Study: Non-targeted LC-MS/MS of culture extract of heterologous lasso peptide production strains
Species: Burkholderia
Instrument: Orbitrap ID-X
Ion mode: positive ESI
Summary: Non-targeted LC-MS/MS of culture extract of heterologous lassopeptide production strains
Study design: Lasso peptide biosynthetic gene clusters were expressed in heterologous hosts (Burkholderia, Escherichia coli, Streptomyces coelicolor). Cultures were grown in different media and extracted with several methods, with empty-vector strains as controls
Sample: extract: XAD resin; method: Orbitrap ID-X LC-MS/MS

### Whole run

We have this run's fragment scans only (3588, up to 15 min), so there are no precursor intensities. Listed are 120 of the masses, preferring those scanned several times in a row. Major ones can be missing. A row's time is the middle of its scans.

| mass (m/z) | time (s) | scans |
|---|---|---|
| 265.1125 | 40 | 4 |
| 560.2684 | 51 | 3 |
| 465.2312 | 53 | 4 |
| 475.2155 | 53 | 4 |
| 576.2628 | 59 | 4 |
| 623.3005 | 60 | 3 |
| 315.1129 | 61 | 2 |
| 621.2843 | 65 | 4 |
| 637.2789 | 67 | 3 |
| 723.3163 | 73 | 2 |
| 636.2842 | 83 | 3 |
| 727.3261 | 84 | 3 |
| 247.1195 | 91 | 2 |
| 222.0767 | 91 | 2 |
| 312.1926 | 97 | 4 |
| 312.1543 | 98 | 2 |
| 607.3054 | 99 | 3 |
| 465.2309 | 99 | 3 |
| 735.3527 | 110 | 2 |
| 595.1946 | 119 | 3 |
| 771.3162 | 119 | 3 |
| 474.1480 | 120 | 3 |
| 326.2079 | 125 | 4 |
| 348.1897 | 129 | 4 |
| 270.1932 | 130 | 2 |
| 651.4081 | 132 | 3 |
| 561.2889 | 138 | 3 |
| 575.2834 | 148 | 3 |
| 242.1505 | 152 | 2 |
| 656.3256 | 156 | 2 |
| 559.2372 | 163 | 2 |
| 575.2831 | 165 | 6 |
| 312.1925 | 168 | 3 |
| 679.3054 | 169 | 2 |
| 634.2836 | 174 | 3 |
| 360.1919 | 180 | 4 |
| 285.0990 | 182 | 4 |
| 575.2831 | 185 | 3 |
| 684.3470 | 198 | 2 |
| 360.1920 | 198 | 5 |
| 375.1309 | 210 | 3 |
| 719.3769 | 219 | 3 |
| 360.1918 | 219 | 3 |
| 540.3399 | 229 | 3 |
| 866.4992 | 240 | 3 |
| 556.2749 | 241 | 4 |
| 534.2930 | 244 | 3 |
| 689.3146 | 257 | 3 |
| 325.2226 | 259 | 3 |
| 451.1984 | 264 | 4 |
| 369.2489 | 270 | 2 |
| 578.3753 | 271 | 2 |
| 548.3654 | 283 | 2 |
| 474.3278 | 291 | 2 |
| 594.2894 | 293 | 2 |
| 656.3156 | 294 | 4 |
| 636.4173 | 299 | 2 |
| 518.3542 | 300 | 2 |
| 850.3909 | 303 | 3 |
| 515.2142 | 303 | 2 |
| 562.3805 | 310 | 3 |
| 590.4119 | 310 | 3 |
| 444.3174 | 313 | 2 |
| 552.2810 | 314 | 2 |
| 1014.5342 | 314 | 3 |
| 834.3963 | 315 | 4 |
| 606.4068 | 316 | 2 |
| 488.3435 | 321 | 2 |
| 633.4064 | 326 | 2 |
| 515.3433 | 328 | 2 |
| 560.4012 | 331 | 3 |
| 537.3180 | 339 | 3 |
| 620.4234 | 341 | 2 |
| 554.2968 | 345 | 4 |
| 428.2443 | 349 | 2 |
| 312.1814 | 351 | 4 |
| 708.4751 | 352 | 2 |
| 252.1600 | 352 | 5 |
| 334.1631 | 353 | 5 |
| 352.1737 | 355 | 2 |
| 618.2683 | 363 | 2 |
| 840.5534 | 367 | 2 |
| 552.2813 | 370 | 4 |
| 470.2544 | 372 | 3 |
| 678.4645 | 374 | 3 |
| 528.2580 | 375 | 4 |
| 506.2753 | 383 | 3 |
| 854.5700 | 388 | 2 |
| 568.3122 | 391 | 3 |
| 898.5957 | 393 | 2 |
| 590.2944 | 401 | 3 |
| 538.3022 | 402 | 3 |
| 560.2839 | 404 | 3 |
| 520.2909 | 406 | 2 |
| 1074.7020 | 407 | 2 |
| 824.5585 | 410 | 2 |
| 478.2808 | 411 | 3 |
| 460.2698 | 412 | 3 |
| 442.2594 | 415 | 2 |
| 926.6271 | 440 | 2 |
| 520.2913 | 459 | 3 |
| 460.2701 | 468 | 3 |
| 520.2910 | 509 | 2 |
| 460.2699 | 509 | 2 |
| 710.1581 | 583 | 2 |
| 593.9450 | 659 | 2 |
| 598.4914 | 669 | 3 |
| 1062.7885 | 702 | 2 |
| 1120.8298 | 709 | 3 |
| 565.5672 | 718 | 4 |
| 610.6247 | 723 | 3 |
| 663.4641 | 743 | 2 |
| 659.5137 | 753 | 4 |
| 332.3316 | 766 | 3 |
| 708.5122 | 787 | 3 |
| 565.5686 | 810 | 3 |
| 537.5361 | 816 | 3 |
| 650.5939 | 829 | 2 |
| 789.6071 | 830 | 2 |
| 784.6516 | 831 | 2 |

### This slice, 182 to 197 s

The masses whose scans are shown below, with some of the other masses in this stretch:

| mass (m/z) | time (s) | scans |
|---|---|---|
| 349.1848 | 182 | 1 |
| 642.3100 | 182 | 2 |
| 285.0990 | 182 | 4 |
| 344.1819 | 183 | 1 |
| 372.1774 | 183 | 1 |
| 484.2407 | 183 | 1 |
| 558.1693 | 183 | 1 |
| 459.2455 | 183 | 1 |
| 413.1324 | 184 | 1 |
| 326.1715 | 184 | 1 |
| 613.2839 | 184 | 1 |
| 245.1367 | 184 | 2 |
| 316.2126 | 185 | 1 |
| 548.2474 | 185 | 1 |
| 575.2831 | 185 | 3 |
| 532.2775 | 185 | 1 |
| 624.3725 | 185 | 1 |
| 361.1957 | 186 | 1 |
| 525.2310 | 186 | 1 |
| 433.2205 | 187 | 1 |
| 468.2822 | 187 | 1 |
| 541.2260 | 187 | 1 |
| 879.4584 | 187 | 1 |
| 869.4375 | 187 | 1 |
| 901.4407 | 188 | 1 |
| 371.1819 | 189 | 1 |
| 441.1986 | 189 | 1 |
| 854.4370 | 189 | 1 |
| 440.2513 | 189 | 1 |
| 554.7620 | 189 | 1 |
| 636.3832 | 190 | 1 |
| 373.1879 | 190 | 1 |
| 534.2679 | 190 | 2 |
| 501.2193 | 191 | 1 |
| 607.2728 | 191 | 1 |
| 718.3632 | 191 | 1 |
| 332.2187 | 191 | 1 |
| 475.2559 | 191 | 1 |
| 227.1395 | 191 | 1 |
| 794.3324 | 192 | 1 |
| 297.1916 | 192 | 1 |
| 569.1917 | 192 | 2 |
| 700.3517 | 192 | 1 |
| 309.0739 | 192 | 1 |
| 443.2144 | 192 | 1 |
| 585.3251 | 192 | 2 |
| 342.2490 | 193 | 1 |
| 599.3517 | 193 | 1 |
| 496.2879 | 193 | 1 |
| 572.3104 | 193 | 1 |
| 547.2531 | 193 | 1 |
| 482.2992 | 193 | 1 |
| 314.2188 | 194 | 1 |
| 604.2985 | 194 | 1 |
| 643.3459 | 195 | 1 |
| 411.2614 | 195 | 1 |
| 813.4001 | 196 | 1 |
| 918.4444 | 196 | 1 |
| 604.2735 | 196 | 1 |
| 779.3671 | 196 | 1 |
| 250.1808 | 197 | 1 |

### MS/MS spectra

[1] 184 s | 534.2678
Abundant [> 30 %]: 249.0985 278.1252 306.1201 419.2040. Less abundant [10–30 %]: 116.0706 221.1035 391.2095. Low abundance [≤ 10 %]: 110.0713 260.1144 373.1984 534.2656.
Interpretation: Likely formula C24H35N7O7 ([M+H]+, ion C24H36N7O7+). Class: Polypeptides.
Peak assignments: 110.0713 C5H8N3+; 116.0706 C5H10NO2+; 221.1035 C10H13N4O2+; 249.0985 C11H13N4O3+; 260.1144 C12H14N5O2+; 278.1252 C12H16N5O3+; 306.1201 C13H16N5O4+; 373.1984 C18H25N6O3+; 391.2095 C18H27N6O4+; 419.2040 C19H27N6O5+; 534.2656 precursor
Ranked candidates for C24H35N7O7 [M+H]+: 7% CCC(C)C(NC(=O)CNC(=O)C(Cc1cnc[nH]1)NC(=O)C1CCC(=O)N1)C(=O)N1CCCC1C(=O)O (in silico); 3% CC(C)CC(NC(=O)CNC(=O)C(Cc1cnc[nH]1)NC(=O)C1CCC(=O)N1)C(=O)N1CCCC1C(=O)O (in silico); 90% something else

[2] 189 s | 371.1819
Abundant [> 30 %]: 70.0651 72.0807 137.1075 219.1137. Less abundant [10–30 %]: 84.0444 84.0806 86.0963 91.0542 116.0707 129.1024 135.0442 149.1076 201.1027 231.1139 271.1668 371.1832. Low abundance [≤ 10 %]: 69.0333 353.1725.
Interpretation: Ion formula probably C17H27N2O7+.
Peak assignments: 69.0333 C4H5O+; 70.0651 C4H8N+; 72.0807 C4H10N+; 84.0444 C4H6NO+; 84.0806 C5H10N+; 86.0963 C5H12N+; 91.0542 C7H7+; 116.0707 C5H10NO2+; 129.1024 C6H13N2O+; 135.0442 C8H7O2+; 137.1075 C8H13N2+; 149.1076 C9H13N2+; 201.1027 C12H13N2O+; 219.1137 C12H15N2O2+; 371.1832 precursor

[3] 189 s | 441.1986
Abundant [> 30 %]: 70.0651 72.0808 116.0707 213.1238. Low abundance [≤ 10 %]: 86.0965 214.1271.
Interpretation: Likely formula C19H28N4O8 ([M+H]+, ion C19H29N4O8+).
Peak assignments: 70.0651 C4H8N+; 72.0808 C4H10N+; 86.0965 C5H12N+; 116.0707 C5H10NO2+; 213.1238 C10H17N2O3+

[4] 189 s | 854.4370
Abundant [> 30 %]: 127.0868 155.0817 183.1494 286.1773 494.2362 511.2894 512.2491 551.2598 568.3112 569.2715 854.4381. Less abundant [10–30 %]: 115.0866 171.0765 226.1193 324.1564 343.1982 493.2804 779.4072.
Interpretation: By mass alone: 171.0765 C7H11N2O3+, 155.0817 C7H11N2O2+, 127.0868 C6H11N2O+, 115.0866 C5H11N2O+.

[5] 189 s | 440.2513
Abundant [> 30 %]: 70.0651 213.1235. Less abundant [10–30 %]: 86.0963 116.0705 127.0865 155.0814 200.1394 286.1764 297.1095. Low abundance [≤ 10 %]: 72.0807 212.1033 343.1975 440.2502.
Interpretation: Likely formula C20H33N5O6 ([M+H]+, ion C20H34N5O6+). Class: Polypeptides.
Peak assignments: 70.0651 C4H8N+; 72.0807 C4H10N+; 86.0963 C5H12N+; 116.0705 C5H10NO2+; 127.0865 C6H11N2O+; 155.0814 C7H11N2O2+; 200.1394 C9H18N3O2+; 212.1033 C9H14N3O3+; 213.1235 C10H17N2O3+; 286.1764 C13H24N3O4+; 343.1975 C15H27N4O5+; 440.2502 precursor
Ranked candidates for C20H33N5O6 [M+H]+: 15% CCC(C)C(NC(=O)C(N)CC(N)=O)C(=O)N1CCCC1C(=O)N1CCCC1C(=O)O (in silico); 85% something else

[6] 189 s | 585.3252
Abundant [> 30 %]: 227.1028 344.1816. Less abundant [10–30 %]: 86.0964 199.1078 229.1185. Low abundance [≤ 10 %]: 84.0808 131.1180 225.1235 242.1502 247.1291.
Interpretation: Likely formula C26H44N6O9 ([M+H]+, ion C26H45N6O9+).
Peak assignments: 84.0808 C5H10N+; 86.0964 C5H12N+; 131.1180 C6H15N2O+; 199.1078 C9H15N2O3+; 225.1235 C11H17N2O3+; 227.1028 C10H15N2O4+; 229.1185 C10H17N2O4+; 242.1502 C11H20N3O3+; 247.1291 C10H19N2O5+; 344.1816 C15H26N3O6+
Ranked candidates for C26H44N6O9 [M+H]+: 11% CC(C)CC(N)C(=O)NC(CCC(N)=O)C(=O)N1CCCC1C(=O)NC(CCC(=O)O)C(=O)NC(C(=O)O)C(C)C (in silico); 7% CCC(C)C(N)C(=O)NC(CCC(N)=O)C(=O)N1CCCC1C(=O)NC(CCC(=O)O)C(=O)NC(C(=O)O)C(C)C (in silico); 82% something else

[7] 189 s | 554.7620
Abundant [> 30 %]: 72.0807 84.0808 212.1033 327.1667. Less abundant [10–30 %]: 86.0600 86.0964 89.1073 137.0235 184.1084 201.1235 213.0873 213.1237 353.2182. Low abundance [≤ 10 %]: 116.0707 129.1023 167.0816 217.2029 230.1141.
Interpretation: By mass alone: 167.0816 C8H11N2O2+, 129.1023 C6H13N2O+, 116.0707 C5H10NO2+, 89.1073 C4H13N2+, 86.0964 C5H12N+, 86.0600 C4H8NO+, 84.0808 C5H10N+, 72.0807 C4H10N+. Commonly read as 84.0808 (lysine or pipecolate immonium), though other structures fit.

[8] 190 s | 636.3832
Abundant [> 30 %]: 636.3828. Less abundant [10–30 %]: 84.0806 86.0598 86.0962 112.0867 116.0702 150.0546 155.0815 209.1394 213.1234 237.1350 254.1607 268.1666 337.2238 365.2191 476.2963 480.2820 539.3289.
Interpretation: Likely formula C29H49N9O7 ([M+H]+, ion C29H50N9O7+).
Peak assignments: 84.0806 C5H10N+; 86.0598 C4H8NO+; 86.0962 C5H12N+; 112.0867 C5H10N3+; 116.0702 C5H10NO2+; 150.0546 C8H8NO2+; 155.0815 C7H11N2O2+; 213.1234 C10H17N2O3+; 237.1350 C11H17N4O2+; 268.1666 C13H22N3O3+; 337.2238 C17H29N4O3+; 365.2191 C18H29N4O4+; 476.2963 C20H40N6O7+•; 480.2820 C23H38N5O6+; 539.3289 C24H43N8O6+; 636.3828 precursor

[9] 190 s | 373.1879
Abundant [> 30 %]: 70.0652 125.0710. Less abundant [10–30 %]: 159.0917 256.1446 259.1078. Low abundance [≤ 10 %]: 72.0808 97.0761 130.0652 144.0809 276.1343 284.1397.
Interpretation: Tentatively CC(NC(=O)C(Cc1c[nH]c2ccccc12)NC(=O)C1CCCN1)C(=O)O or a related isomer (C19H24N4O4, [M+H]+).
Peak assignments: 70.0652 C4H8N+; 72.0808 C4H10N+; 97.0761 C5H9N2+; 125.0710 C6H9N2O+; 130.0652 C9H8N+; 144.0809 C10H10N+; 159.0917 C10H11N2+; 256.1446 C15H18N3O+; 259.1078 C14H15N2O3+; 276.1343 C14H18N3O3+; 284.1397 C16H18N3O2+

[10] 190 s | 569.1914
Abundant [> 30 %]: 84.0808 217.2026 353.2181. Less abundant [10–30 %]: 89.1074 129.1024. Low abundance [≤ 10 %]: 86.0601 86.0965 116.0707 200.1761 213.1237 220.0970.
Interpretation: By mass alone: 129.1024 C6H13N2O+, 89.1074 C4H13N2+, 86.0601 C4H8NO+, 84.0808 C5H10N+. Commonly read as 84.0808 (lysine or pipecolate immonium), though other structures fit.

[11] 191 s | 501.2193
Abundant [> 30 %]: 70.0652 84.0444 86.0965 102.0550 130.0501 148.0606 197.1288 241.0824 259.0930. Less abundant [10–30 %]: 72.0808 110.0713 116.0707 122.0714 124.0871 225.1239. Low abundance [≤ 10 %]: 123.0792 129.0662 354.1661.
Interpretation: Likely formula C21H32N4O10 ([M+H]+, ion C21H33N4O10+).
Peak assignments: 70.0652 C4H8N+; 72.0808 C4H10N+; 84.0444 C4H6NO+; 86.0965 C5H12N+; 102.0550 C4H8NO2+; 110.0713 C5H8N3+; 116.0707 C5H10NO2+; 122.0714 C6H8N3+; 124.0871 C6H10N3+; 129.0662 C5H9N2O2+; 130.0501 C5H8NO3+; 148.0606 C5H10NO4+; 197.1288 C10H17N2O2+; 225.1239 C11H17N2O3+; 241.0824 C10H13N2O5+; 259.0930 C10H15N2O6+; 354.1661 C16H24N3O6+
Ranked candidates for C21H32N4O10 [M+H]+: 13% CC(C)CC(NC(=O)C1CCC(=O)N1)C(=O)NC(CCC(=O)O)C(=O)NC(CCC(=O)O)C(=O)O (in silico); 5% CCC(C)C(NC(=O)C1CCC(=O)N1)C(=O)NC(CCC(=O)O)C(=O)NC(CCC(=O)O)C(=O)O (in silico); 82% something else

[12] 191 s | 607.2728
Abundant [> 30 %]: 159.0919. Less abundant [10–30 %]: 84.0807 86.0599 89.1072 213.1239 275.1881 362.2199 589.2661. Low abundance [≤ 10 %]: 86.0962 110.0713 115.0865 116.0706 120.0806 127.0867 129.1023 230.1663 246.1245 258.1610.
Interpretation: By mass alone: 159.0919 C10H11N2+, 129.1023 C6H13N2O+, 127.0867 C6H11N2O+, 120.0806 C8H10N+, 116.0706 C5H10NO2+, 115.0865 C5H11N2O+, 110.0713 C5H8N3+, 89.1072 C4H13N2+, 86.0962 C5H12N+, 86.0599 C4H8NO+, 84.0807 C5H10N+. Commonly read as 159.0919 (tryptophan immonium), though other structures fit. Tentative formulas, best first: C26H43N2O14+ 0.44.

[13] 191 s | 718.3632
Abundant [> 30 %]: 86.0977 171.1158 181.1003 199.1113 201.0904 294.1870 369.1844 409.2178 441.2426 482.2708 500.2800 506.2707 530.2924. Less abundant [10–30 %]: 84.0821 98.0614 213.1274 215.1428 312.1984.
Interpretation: Likely formula C30H51N7O13 ([M+H]+, ion C30H52N7O13+). A better scan would help confirm this.
Peak assignments: 181.1003 C14H13+; 199.1113 C14H15O+; 201.0904 C13H13O2+; 213.1274 C15H17O+; 215.1428 C15H19O+; 312.1984 C9H26N7O5+; 409.2178 C17H33N2O9+

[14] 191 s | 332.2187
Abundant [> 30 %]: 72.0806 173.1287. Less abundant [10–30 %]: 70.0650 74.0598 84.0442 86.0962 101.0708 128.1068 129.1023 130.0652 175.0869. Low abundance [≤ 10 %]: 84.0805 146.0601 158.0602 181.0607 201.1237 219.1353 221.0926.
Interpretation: Likely formula C15H29N3O5 ([M+H]+, ion C15H30N3O5+).
Peak assignments: 70.0650 C4H8N+; 72.0806 C4H10N+; 74.0598 C3H8NO+; 84.0442 C4H6NO+; 84.0805 C5H10N+; 86.0962 C5H12N+; 101.0708 C4H9N2O+; 128.1068 C7H14NO+; 129.1023 C6H13N2O+; 130.0652 C9H8N+; 146.0601 C9H8NO+; 158.0602 C10H8NO+; 173.1287 C8H17N2O2+; 175.0869 C10H11N2O+; 181.0607 C8H9N2O3+; 201.1237 C9H17N2O3+
Ranked candidates for C15H29N3O5 [M+H]+: 20% Thr-Val-Leu, CC(C)CC(NC(=O)C(NC(=O)C(N)C(C)O)C(C)C)C(=O)O; 14% Thr-Val-Ile, CCC(C)C(NC(=O)C(NC(=O)C(N)C(C)O)C(C)C)C(=O)O; 66% something else

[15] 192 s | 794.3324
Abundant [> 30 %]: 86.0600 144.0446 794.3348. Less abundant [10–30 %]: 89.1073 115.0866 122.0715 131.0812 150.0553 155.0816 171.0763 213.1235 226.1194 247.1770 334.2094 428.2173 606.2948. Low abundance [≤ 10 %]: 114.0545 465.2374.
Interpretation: By mass alone: 171.0763 C7H11N2O3+, 155.0816 C7H11N2O2+, 131.0812 C5H11N2O2+, 122.0715 C6H8N3+, 115.0866 C5H11N2O+, 114.0545 C5H8NO2+, 89.1073 C4H13N2+, 86.0600 C4H8NO+.

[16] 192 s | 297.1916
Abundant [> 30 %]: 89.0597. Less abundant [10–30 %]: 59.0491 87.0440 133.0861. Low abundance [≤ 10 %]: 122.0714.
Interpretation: Likely formula C13H28O7 ([M+H]+, ion C13H29O7+). Class: Organooxygen compounds.
Peak assignments: 59.0491 C3H7O+; 87.0440 C4H7O2+; 89.0597 C4H9O2+
Ranked candidates for C13H28O7 [M+H]+: 19% hexaethylene glycol monomethyl ether, COCCOCCOCCOCCOCCOCCO; 11% CC(CO)OCCOCCOCCOCCOCCO (in silico); 10% OCCCOCCOCCOCCOCCOCCO; 9% CC(O)COCCOCCOCCOCCOCCO; 51% something else

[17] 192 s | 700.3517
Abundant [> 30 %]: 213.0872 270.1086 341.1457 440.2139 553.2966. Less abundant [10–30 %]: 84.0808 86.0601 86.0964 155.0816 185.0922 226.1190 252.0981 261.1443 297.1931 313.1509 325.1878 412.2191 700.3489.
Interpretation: Ion formula probably C30H50N7O12+.
Peak assignments: 84.0808 C5H10N+; 86.0601 C4H8NO+; 86.0964 C5H12N+; 155.0816 C7H11N2O2+; 185.0922 C8H13N2O3+; 213.0872 C9H13N2O4+; 226.1190 C10H16N3O3+; 252.0981 C11H14N3O4+; 261.1443 C11H21N2O5+; 270.1086 C11H16N3O5+; 297.1931 C14H25N4O3+; 313.1509 C13H21N4O5+; 325.1878 C15H25N4O4+; 341.1457 C14H21N4O6+; 700.3489 precursor

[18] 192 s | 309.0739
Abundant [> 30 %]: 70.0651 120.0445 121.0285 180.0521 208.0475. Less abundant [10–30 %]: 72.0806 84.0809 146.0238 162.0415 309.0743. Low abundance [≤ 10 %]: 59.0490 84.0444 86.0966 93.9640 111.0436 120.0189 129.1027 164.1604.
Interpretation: By mass alone: 162.0415 C6H4N5O+, 129.1027 C6H13N2O+, 111.0436 C6H7O2+, 84.0809 C5H10N+, 84.0444 C4H6NO+, 72.0806 C4H10N+, 70.0651 C4H8N+, 59.0490 C3H7O+. Commonly read as 84.0809 (lysine or pipecolate immonium), 70.0651 (proline immonium), though other structures fit. Tentative formulas, best first: C14H9N6O3+ 0.16.

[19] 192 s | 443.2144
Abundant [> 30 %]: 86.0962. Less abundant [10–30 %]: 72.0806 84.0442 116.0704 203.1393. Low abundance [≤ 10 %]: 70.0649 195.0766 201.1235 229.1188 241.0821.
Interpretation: Ion formula probably C19H31N4O8+.
Peak assignments: 70.0649 C4H8N+; 72.0806 C4H10N+; 84.0442 C4H6NO+; 86.0962 C5H12N+; 116.0704 C5H10NO2+; 195.0766 C9H11N2O3+; 201.1235 C9H17N2O3+; 203.1393 C9H19N2O3+; 229.1188 C10H17N2O4+; 241.0821 C10H13N2O5+

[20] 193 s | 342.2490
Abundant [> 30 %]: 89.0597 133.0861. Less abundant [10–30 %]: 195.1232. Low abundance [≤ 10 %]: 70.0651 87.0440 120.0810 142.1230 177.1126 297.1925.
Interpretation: Likely formula C15H32O7 ([M+NH4]+, ion C15H36NO7+).
Peak assignments: 87.0440 C4H7O2+; 89.0597 C4H9O2+; 177.1126 C8H17O4+; 195.1232 C8H19O5+
Ranked candidates for C15H32O7 [M+NH4]+: 14% CC(C)OCCOCCOCCOCCOCCOCCO; 5% CCCOCCOCCOCCOCCOCCOCCO; 81% something else

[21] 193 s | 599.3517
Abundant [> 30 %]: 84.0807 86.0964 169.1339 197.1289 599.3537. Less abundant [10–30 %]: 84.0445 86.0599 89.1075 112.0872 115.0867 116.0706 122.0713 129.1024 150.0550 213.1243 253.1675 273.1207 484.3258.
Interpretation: Ion formula probably C26H47N8O8+.
Peak assignments: 84.0445 C4H6NO+; 84.0807 C5H10N+; 86.0599 C4H8NO+; 86.0964 C5H12N+; 89.1075 C4H13N2+; 112.0872 C5H10N3+; 115.0867 C5H11N2O+; 116.0706 C5H10NO2+; 122.0713 C6H8N3+; 129.1024 C6H13N2O+; 150.0550 C8H8NO2+; 169.1339 C9H17N2O+; 197.1289 C10H17N2O2+; 213.1243 C10H17N2O3+; 253.1675 C14H23NO3+•; 273.1207 C11H13N8O+; 599.3537 precursor

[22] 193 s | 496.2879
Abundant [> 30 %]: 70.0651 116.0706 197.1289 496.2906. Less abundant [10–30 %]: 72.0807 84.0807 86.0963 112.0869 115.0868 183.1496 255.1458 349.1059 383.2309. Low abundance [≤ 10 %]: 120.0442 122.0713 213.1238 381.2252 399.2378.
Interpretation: By mass alone: 122.0713 C6H8N3+, 116.0706 C5H10NO2+, 115.0868 C5H11N2O+, 112.0869 C5H10N3+, 86.0963 C5H12N+, 84.0807 C5H10N+, 72.0807 C4H10N+, 70.0651 C4H8N+. Commonly read as 86.0963 (leucine or isoleucine immonium), 70.0651 (proline immonium), though other structures fit.

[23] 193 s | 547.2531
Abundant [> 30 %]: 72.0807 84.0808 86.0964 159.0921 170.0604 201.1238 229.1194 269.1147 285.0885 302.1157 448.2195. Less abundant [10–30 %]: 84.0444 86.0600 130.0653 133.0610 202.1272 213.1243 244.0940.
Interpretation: Ion formula probably C25H35N6O8+.
Peak assignments: 72.0807 C4H10N+; 84.0444 C4H6NO+; 84.0808 C5H10N+; 86.0600 C4H8NO+; 86.0964 C5H12N+; 130.0653 C9H8N+; 133.0610 C4H9N2O3+; 159.0921 C10H11N2+; 170.0604 C11H8NO+; 201.1238 C9H17N2O3+; 213.1243 C10H17N2O3+; 229.1194 C11H13N6+; 244.0940 C11H16O6+•; 269.1147 C13H13N6O+; 285.0885 C16H9N6+; 302.1157 C17H18O5+•; 448.2195 C21H30N5O6+

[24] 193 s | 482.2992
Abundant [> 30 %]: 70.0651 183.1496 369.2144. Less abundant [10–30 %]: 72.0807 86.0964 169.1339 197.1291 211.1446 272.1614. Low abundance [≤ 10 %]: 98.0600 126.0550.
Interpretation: Likely formula C23H39N5O6 ([M+H]+, ion C23H40N5O6+).
Peak assignments: 70.0651 C4H8N+; 72.0807 C4H10N+; 86.0964 C5H12N+; 98.0600 C5H8NO+; 126.0550 C6H8NO2+; 169.1339 C9H17N2O+; 183.1496 C10H19N2O+; 197.1291 C10H17N2O2+; 211.1446 C11H19N2O2+; 272.1614 C12H22N3O4+

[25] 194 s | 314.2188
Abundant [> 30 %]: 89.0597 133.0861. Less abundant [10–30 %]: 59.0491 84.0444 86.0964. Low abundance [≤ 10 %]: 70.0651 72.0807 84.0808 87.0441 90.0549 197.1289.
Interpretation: Appears at about the same time as scan 16, and together they fit one molecule, C13H28O7, as [M+H]+ there and [M+NH4]+ here. So this ion is probably C13H32NO7+.
Peak assignments: 59.0491 C3H7O+; 87.0441 C4H7O2+; 89.0597 C4H9O2+

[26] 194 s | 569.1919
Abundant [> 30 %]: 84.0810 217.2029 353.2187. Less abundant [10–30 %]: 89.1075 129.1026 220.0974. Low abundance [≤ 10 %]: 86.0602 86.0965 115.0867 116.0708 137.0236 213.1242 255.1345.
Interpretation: By mass alone: 129.1026 C6H13N2O+, 116.0708 C5H10NO2+, 89.1075 C4H13N2+, 86.0965 C5H12N+, 86.0602 C4H8NO+, 84.0810 C5H10N+. Commonly read as 84.0810 (lysine or pipecolate immonium), though other structures fit.

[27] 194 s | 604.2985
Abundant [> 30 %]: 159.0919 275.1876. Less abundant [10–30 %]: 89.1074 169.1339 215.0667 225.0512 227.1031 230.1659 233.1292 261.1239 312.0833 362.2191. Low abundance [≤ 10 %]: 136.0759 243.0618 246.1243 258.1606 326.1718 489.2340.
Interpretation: Tentatively beta-casochemotide-1, CC(C)C(NC(=O)C1CCCN1C(=O)C(N)Cc1ccc(O)cc1)C(=O)NC(CCC(=O)O)C(=O)N1CCCC1C(=O)O or a related isomer (C29H41N5O9, [M+H]+).
Peak assignments: 89.1074 C4H13N2+; 136.0759 C8H10NO+; 159.0919 C10H11N2+; 169.1339 C9H17N2O+; 215.0667 C8H11N2O5+; 225.0512 C9H9N2O5+; 227.1031 C10H15N2O4+; 230.1659 C14H20N3+; 233.1292 C13H17N2O2+; 243.0618 C9H11N2O6+; 246.1243 C13H16N3O2+; 258.1606 C15H20N3O+; 261.1239 C14H17N2O3+; 275.1876 C15H23N4O+; 312.0833 C12H14N3O7+; 326.1718 C15H24N3O5+; 362.2191 C18H28N5O3+; 489.2340 C24H33N4O7+

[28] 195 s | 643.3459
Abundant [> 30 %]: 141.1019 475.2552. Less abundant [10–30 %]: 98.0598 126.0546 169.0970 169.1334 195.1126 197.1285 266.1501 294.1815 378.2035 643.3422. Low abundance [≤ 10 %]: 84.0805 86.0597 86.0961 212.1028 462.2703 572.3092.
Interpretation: Likely formula C32H46N6O8 ([M+H]+, ion C32H47N6O8+).
Peak assignments: 84.0805 C5H10N+; 86.0597 C4H8NO+; 86.0961 C5H12N+; 98.0598 C5H8NO+; 126.0546 C6H8NO2+; 141.1019 C7H13N2O+; 169.0970 C8H13N2O2+; 169.1334 C9H17N2O+; 195.1126 C10H15N2O2+; 197.1285 C10H17N2O2+; 212.1028 C9H14N3O3+; 266.1501 C13H20N3O3+; 294.1815 C15H24N3O3+; 378.2035 C19H28N3O5+; 462.2703 C23H36N5O5+; 475.2552 C24H35N4O6+; 572.3092 C29H42N5O7+; 643.3422 precursor
Ranked candidates for C32H46N6O8 [M+H]+: 10% CC(N)C(=O)N1CCCC1C(=O)N1CCCC1C(=O)N1CCCC1C(=O)NC(C(=O)NC(Cc1ccc(O)cc1)C(=O)O)C(C)C (in silico); 90% something else

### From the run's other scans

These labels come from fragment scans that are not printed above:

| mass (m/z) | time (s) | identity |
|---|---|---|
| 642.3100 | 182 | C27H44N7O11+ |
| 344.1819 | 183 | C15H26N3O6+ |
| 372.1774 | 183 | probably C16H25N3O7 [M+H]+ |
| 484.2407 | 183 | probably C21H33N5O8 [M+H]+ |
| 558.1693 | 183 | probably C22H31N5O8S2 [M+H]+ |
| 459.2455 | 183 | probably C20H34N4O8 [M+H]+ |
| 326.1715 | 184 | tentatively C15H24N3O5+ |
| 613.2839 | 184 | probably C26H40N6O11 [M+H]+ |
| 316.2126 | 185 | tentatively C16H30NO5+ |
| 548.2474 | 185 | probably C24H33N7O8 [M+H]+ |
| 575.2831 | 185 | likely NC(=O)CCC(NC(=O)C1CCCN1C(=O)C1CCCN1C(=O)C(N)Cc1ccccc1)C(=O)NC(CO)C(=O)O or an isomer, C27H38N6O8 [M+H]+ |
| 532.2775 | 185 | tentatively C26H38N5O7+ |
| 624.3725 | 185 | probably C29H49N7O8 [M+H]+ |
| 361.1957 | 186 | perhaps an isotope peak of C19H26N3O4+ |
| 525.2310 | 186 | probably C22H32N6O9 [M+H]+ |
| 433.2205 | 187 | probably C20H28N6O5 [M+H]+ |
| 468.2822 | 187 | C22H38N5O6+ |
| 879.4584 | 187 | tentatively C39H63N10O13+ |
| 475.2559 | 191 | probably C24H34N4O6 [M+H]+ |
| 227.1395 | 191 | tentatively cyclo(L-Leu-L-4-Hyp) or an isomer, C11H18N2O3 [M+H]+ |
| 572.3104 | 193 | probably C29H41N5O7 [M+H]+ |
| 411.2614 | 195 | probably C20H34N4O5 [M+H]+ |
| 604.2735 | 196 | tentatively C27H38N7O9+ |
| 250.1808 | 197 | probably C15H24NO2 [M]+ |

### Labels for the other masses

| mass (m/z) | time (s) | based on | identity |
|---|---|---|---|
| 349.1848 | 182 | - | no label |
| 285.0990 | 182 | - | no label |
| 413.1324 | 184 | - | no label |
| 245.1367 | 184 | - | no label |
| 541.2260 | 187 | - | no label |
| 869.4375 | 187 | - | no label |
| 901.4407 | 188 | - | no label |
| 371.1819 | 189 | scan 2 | tentatively C17H27N2O7+ |
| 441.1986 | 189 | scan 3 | probably C19H28N4O8 [M+H]+ |
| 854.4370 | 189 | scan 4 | no label |
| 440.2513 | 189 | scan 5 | probably C20H33N5O6 [M+H]+ |
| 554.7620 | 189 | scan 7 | no label |
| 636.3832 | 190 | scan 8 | probably C29H49N9O7 [M+H]+ |
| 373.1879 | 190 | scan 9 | tentatively CC(NC(=O)C(Cc1c[nH]c2ccccc12)NC(=O)C1CCCN1)C(=O)O or an isomer, C19H24N4O4 [M+H]+ |
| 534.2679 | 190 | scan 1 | probably C24H35N7O7 [M+H]+ |
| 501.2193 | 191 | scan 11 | probably C21H32N4O10 [M+H]+ |
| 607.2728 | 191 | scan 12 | no label |
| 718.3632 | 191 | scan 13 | probably C30H51N7O13 [M+H]+ |
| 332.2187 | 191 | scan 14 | probably C15H29N3O5 [M+H]+ |
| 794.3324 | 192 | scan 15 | no label |
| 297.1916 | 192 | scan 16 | probably C13H28O7 [M+H]+ |
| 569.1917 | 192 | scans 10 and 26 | no label |
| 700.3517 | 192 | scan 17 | tentatively C30H50N7O12+ |
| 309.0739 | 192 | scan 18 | no label |
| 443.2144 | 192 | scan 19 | tentatively C19H31N4O8+ |
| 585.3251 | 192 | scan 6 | probably C26H44N6O9 [M+H]+ |
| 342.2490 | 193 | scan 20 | probably C15H32O7 [M+NH4]+ |
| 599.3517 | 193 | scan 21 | tentatively C26H47N8O8+ |
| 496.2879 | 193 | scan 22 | no label |
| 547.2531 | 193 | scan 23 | tentatively C25H35N6O8+ |
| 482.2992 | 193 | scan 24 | probably C23H39N5O6 [M+H]+ |
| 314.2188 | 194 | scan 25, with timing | probably [M+NH4]+ of the molecule that gives 297.1916 (C13H28O7) |
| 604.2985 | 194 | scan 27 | tentatively beta-casochemotide-1 or an isomer, C29H41N5O9 [M+H]+ |
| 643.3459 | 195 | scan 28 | probably C32H46N6O8 [M+H]+ |
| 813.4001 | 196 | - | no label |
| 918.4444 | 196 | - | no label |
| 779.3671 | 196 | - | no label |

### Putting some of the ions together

- At 192 s, 2 masses probably come from one molecule, C13H28O7: 297.1916 [M+H]+ and 314.2188 [M+NH4]+.